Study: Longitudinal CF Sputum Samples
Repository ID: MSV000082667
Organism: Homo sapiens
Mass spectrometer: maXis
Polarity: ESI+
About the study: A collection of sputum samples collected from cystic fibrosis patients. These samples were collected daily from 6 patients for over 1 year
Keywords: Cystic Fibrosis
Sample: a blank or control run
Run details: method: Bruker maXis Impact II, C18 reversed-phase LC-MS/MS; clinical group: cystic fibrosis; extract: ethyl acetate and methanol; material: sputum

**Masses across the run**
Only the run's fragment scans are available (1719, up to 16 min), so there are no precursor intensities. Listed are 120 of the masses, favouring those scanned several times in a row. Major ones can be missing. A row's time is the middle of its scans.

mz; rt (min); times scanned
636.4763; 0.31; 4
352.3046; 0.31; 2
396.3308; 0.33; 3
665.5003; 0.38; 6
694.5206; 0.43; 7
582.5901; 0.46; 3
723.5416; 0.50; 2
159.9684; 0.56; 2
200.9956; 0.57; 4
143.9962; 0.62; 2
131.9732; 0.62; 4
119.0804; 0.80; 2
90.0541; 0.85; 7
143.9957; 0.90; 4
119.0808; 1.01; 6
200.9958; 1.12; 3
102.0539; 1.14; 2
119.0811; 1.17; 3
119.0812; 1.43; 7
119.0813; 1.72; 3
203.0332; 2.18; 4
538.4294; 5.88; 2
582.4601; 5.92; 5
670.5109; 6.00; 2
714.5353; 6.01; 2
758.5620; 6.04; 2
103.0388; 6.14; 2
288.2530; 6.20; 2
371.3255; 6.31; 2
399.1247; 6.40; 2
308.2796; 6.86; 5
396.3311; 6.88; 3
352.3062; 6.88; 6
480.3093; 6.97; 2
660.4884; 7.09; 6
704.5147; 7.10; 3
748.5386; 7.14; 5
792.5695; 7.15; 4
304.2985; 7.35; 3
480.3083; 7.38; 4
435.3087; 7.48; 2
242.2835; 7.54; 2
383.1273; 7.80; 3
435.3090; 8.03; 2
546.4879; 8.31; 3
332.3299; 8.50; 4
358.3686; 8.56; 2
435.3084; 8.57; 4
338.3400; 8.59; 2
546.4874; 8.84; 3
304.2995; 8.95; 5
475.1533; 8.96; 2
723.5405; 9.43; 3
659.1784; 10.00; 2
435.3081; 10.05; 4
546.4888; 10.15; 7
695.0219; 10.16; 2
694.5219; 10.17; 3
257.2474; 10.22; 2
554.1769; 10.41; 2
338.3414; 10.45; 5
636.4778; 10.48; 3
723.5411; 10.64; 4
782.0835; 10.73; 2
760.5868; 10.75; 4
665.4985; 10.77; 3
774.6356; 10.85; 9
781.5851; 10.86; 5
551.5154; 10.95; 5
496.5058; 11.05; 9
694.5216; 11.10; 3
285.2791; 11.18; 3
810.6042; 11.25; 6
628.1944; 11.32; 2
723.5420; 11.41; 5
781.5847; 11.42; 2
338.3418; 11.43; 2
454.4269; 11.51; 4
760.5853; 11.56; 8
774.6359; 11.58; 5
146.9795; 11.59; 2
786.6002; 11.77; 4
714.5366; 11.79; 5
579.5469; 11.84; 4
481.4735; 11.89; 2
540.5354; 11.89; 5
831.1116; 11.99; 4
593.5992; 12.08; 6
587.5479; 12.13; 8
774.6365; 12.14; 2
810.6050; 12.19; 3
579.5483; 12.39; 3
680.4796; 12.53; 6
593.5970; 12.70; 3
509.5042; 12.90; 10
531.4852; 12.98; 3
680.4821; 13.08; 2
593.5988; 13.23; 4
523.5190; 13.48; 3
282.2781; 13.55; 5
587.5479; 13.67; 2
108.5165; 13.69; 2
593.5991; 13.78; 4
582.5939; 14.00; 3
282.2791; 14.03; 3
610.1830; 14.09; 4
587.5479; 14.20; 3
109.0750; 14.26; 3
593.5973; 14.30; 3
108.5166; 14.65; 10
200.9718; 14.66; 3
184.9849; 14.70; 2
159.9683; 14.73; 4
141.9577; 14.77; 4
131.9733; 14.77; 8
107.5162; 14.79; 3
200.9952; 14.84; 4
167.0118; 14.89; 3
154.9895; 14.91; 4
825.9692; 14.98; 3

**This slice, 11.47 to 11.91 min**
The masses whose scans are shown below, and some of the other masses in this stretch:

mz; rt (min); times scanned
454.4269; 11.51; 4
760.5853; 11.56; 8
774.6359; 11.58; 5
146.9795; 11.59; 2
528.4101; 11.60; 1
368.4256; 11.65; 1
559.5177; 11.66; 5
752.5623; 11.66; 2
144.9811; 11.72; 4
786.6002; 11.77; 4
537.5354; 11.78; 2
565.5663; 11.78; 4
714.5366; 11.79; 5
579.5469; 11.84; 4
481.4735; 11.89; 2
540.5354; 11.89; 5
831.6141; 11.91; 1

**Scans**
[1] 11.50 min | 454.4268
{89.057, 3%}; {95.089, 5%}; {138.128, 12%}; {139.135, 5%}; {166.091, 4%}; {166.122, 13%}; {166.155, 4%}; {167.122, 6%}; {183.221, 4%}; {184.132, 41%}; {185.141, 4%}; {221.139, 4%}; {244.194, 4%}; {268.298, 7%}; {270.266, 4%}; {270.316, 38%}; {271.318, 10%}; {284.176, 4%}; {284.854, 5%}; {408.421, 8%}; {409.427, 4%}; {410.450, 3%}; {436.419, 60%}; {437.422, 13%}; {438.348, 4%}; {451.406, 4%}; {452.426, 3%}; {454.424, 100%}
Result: Ion formula C28H56NO3+; adduct and structure open. Confidence 1.00. Class: Fatty Acyls.
Peak formulas, by exact mass: 138.128 C9H16N+; 166.122 C10H16NO+; 184.132 C10H18NO2+; 268.298 C18H38N+; 270.316 C18H40N+; 408.421 C27H54NO+; 454.424 precursor

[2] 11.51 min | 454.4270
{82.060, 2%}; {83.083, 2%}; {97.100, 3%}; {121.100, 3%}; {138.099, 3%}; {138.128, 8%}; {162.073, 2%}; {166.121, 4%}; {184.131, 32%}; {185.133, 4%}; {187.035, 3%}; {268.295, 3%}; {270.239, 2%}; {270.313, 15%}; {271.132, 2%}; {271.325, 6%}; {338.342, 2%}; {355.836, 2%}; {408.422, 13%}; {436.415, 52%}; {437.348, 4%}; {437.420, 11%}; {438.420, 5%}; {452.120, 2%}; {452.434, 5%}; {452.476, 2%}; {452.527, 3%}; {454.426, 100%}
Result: [M+H]+ of C28H55NO3; a weak lead is 10-(octadecylamino)-10-oxodecanoic acid, CCCCCCCCCCCCCCCCCCNC(=O)CCCCCCCCC(=O)O or something close to it. Confidence 0.63.
Peak formulas, by exact mass: 97.100 C7H13+; 121.100 C9H13+; 138.128 C9H16N+; 166.121 C10H16NO+; 270.313 C18H40N+; 338.342 C22H44NO+; 408.422 C27H54NO+; 436.415 C28H54NO2+; 454.426 precursor

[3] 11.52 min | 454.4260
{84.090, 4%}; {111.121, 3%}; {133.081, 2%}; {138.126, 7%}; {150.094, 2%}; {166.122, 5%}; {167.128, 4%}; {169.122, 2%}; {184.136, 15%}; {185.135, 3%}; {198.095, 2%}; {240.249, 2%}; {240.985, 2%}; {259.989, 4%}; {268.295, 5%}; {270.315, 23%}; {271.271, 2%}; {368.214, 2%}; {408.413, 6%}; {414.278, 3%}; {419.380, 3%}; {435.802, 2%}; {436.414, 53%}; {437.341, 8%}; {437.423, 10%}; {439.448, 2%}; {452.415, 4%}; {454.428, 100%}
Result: Losses from the precursor: H2O to 436.414. Ranked ion formulas (unconfirmed): C28H56NO3+, score 0.94. If right, neutral C28H55NO3, [M+H]+. Assuming C28H56NO3+: peaks explained: 436.414 C28H54NO2+, 270.315 C18H40N+, 169.122 C10H17O2+, 166.122 C10H16NO+, 138.126 C9H16N+.

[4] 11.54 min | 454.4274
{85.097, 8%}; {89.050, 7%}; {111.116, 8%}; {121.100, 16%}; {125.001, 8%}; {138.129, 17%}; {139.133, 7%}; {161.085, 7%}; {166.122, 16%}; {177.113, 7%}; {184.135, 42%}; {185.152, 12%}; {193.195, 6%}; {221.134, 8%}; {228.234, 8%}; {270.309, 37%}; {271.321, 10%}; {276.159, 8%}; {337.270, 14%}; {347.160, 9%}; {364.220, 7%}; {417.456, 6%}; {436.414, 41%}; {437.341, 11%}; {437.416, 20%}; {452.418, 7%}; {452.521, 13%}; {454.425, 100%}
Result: Ion formula C28H56NO3+; adduct and structure open. A better scan would help confirm this.

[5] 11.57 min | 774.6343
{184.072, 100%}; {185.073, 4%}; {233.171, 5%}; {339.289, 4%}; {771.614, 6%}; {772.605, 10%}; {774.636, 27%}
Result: ether phosphatidylcholine; PC O-36:1; C44H88NO7P; [M+H]+. Only the total of carbons and double bonds is known.
Peak formulas, by exact mass: 184.072 C5H15NO4P+; 339.289 C21H39O3+; 774.636 precursor

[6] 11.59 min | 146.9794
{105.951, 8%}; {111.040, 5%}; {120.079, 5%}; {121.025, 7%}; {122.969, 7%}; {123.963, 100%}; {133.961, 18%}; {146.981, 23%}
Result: Likely inorganic or metal-containing ion. Confidence 0.80.

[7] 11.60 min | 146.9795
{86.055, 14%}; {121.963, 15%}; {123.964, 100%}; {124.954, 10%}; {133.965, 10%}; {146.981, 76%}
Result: Likely inorganic or metal-containing ion. A better scan would help confirm this. Confidence 0.78.

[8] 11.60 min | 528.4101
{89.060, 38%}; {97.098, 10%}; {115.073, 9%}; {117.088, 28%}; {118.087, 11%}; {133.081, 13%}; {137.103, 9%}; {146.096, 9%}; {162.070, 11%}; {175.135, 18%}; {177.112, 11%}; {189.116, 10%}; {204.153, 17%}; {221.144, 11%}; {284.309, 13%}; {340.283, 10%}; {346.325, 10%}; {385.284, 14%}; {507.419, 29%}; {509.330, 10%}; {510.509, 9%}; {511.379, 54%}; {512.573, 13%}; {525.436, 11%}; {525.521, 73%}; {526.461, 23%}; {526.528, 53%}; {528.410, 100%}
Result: Ion formula probably C26H58NO9+. The call may need more than this one scan. Some main peaks are unassigned, so the spectrum may be mixed.

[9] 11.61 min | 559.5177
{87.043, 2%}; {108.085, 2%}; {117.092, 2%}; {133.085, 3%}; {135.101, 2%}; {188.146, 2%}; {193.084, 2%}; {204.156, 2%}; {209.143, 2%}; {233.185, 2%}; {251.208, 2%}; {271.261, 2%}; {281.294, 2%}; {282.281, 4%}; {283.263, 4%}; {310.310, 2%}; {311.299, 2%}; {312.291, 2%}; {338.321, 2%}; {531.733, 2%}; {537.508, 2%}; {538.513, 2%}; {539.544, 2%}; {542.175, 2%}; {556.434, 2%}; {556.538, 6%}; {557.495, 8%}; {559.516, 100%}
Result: Small ions: 135.101 C6H15O3+, 117.092 C6H13O2+, 87.043 C4H7O2+.

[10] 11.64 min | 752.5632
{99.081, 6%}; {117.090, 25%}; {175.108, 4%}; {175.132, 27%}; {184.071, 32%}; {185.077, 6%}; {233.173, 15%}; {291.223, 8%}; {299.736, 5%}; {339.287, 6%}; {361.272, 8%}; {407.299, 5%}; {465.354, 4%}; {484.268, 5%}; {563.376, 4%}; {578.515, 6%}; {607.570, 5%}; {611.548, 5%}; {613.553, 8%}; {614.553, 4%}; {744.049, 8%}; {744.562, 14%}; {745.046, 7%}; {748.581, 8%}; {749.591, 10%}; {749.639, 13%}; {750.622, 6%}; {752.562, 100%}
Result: Ion formula probably C43H79NO7P+. A better scan would help confirm this. Confidence 0.77.
Peak formulas, by exact mass: 99.081 C6H11O+; 117.090 C6H13O2+; 175.132 C9H19O3+; 233.173 C12H25O4+; 339.287 C21H39O3+; 361.272 C23H37O3+; 578.515 C36H68NO4+; 611.548 C38H76O3P+; 613.553 C41H73O3+; 752.562 precursor

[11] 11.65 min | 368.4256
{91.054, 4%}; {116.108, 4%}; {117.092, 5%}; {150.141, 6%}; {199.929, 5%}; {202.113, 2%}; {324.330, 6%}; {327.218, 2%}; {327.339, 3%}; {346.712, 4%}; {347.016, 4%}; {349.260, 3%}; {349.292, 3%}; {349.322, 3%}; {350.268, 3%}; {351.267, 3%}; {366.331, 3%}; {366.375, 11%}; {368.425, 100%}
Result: Small ions: 117.092 C6H13O2+, 116.108 C6H14NO+, 91.054 C7H7+.

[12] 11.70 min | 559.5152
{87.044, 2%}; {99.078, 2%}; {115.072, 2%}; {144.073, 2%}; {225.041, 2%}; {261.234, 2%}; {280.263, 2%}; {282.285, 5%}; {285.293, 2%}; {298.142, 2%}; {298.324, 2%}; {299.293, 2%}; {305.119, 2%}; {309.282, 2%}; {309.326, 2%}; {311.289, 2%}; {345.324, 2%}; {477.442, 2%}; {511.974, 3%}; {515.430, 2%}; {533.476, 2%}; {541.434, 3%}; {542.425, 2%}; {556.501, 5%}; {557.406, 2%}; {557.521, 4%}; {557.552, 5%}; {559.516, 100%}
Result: Ion formula C34H68N2NaO2+; adduct and structure open. Another ion of the same compound would help confirm this.

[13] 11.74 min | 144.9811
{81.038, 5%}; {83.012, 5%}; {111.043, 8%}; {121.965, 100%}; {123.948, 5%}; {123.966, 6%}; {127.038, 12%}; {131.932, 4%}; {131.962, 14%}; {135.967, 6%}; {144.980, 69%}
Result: Likely inorganic or metal-containing ion. A better scan would help confirm this. Confidence 0.78.

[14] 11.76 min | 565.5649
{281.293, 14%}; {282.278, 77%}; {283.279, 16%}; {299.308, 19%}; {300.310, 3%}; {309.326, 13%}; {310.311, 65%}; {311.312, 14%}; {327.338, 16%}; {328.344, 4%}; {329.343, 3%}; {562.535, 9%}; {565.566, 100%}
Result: [M+H]+ of C36H72N2O2; a weak lead is N-[2-(hexadecanoylamino)ethyl]octadecanamide, CCCCCCCCCCCCCCCCCC(=O)NCCNC(=O)CCCCCCCCCCCCCCC or something close to it. Confidence 0.52.
Peak formulas, by exact mass: 281.293 C18H37N2+; 282.278 C18H36NO+; 309.326 C20H41N2+; 310.311 C20H40NO+; 327.338 C20H43N2O+; 565.566 precursor
Ranked candidates for C36H72N2O2 [M+H]+: N-[2-(hexadecanoylamino)ethyl]octadecanamide, CCCCCCCCCCCCCCCCCC(=O)NCCNC(=O)CCCCCCCCCCCCCCC (0.42); none of these (0.58)

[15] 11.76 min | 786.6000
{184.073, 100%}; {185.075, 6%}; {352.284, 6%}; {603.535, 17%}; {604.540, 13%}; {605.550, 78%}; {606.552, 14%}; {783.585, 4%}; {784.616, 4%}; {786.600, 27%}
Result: Fragments are those of a phosphatidylcholine. Mass fits PC 36:2, C44H84NO8P, as [M+H]+. Only the total of carbons and double bonds is known.
Peak formulas, by exact mass: 184.073 C5H15NO4P+; 352.284 C21H38NO3+; 603.535 C39H71O4+; 605.550 C39H73O4+; 786.600 precursor

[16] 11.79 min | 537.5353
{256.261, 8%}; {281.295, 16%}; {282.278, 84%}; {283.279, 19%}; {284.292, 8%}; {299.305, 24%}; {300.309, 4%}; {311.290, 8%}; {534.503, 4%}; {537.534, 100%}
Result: [M+H]+ of C34H68N2O2; a weak lead is N-[2-(hexadecanoylamino)ethyl]hexadecanamide, CCCCCCCCCCCCCCCC(=O)NCCNC(=O)CCCCCCCCCCCCCCC or something close to it. Confidence 0.50.
Peak formulas, by exact mass: 256.261 C16H34NO+; 281.295 C18H37N2+; 282.278 C18H36NO+; 284.292 C18H38NO+; 299.305 C18H39N2O+; 537.534 precursor
Ranked candidates for C34H68N2O2 [M+H]+: N-[2-(hexadecanoylamino)ethyl]hexadecanamide, CCCCCCCCCCCCCCCC(=O)NCCNC(=O)CCCCCCCCCCCCCCC (0.39); none of these (0.61)

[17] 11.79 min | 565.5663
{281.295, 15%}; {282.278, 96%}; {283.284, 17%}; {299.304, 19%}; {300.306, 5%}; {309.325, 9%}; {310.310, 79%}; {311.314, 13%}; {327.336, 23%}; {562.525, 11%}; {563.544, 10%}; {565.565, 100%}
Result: [M+H]+ of C36H72N2O2; a weak lead is N-[2-(hexadecanoylamino)ethyl]octadecanamide, CCCCCCCCCCCCCCCCCC(=O)NCCNC(=O)CCCCCCCCCCCCCCC or something close to it. Confidence 0.52.
Peak formulas, by exact mass: 281.295 C18H37N2+; 282.278 C18H36NO+; 299.304 C18H39N2O+; 309.325 C20H41N2+; 310.310 C20H40NO+; 327.336 C20H43N2O+; 565.565 precursor
Ranked candidates for C36H72N2O2 [M+H]+: N-[2-(hexadecanoylamino)ethyl]octadecanamide, CCCCCCCCCCCCCCCCCC(=O)NCCNC(=O)CCCCCCCCCCCCCCC (0.42); none of these (0.58)

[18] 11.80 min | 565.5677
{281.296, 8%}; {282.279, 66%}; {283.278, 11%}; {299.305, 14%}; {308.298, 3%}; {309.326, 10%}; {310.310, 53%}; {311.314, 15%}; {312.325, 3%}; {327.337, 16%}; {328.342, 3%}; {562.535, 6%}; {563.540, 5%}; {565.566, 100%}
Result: [M+H]+ of C36H72N2O2; a weak lead is N-[2-(hexadecanoylamino)ethyl]octadecanamide, CCCCCCCCCCCCCCCCCC(=O)NCCNC(=O)CCCCCCCCCCCCCCC or something close to it. Confidence 0.52.
Peak formulas, by exact mass: 281.296 C18H37N2+; 282.279 C18H36NO+; 299.305 C18H39N2O+; 309.326 C20H41N2+; 310.310 C20H40NO+; 312.325 C20H42NO+; 327.337 C20H43N2O+; 565.566 precursor
Ranked candidates for C36H72N2O2 [M+H]+: N-[2-(hexadecanoylamino)ethyl]octadecanamide, CCCCCCCCCCCCCCCCCC(=O)NCCNC(=O)CCCCCCCCCCCCCCC (0.42); none of these (0.58)

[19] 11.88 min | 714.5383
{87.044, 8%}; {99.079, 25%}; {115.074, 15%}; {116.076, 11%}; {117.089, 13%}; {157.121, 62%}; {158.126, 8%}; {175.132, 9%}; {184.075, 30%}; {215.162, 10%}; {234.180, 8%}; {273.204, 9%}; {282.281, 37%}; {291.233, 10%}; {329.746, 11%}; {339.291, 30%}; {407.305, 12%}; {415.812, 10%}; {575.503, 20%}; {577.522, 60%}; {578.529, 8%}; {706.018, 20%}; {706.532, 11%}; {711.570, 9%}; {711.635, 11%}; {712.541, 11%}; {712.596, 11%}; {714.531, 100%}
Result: Small ions: 87.044 C4H7O2+. Ranked ion formulas (unconfirmed): C40H77NO7P+, score 0.28.

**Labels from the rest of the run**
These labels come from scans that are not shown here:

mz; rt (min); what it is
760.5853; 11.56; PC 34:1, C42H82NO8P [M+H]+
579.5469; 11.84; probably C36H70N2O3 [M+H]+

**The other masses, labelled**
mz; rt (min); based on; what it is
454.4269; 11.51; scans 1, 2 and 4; tentatively 10-(octadecylamino)-10-oxodecanoic acid or an isomer, C28H55NO3 [M+H]+, usually a lab contaminant
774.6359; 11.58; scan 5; PC O-36:1, C44H88NO7P [M+H]+
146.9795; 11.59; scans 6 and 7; probably an inorganic or metal-containing ion
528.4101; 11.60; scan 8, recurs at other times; tentatively C26H58NO9+ (the spectrum may be mixed) (perhaps background, or a peak's tail)
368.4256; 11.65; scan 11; unknown
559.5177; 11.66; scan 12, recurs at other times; probably C34H68N2NaO2+ (perhaps background, or a peak's tail)
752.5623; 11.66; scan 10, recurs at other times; tentatively C43H79NO7P+ (perhaps background, or a peak's tail)
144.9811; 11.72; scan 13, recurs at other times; probably an inorganic or metal-containing ion (perhaps background, or a peak's tail)
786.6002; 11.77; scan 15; PC 36:2, C44H84NO8P [M+H]+
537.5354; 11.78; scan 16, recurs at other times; tentatively N-[2-(hexadecanoylamino)ethyl]hexadecanamide or an isomer, C34H68N2O2 [M+H]+, usually a lab contaminant (perhaps background, or a peak's tail)
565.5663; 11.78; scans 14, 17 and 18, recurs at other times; tentatively N-[2-(hexadecanoylamino)ethyl]octadecanamide or an isomer, C36H72N2O2 [M+H]+, usually a lab contaminant (perhaps background, or a peak's tail)
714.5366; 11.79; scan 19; unknown
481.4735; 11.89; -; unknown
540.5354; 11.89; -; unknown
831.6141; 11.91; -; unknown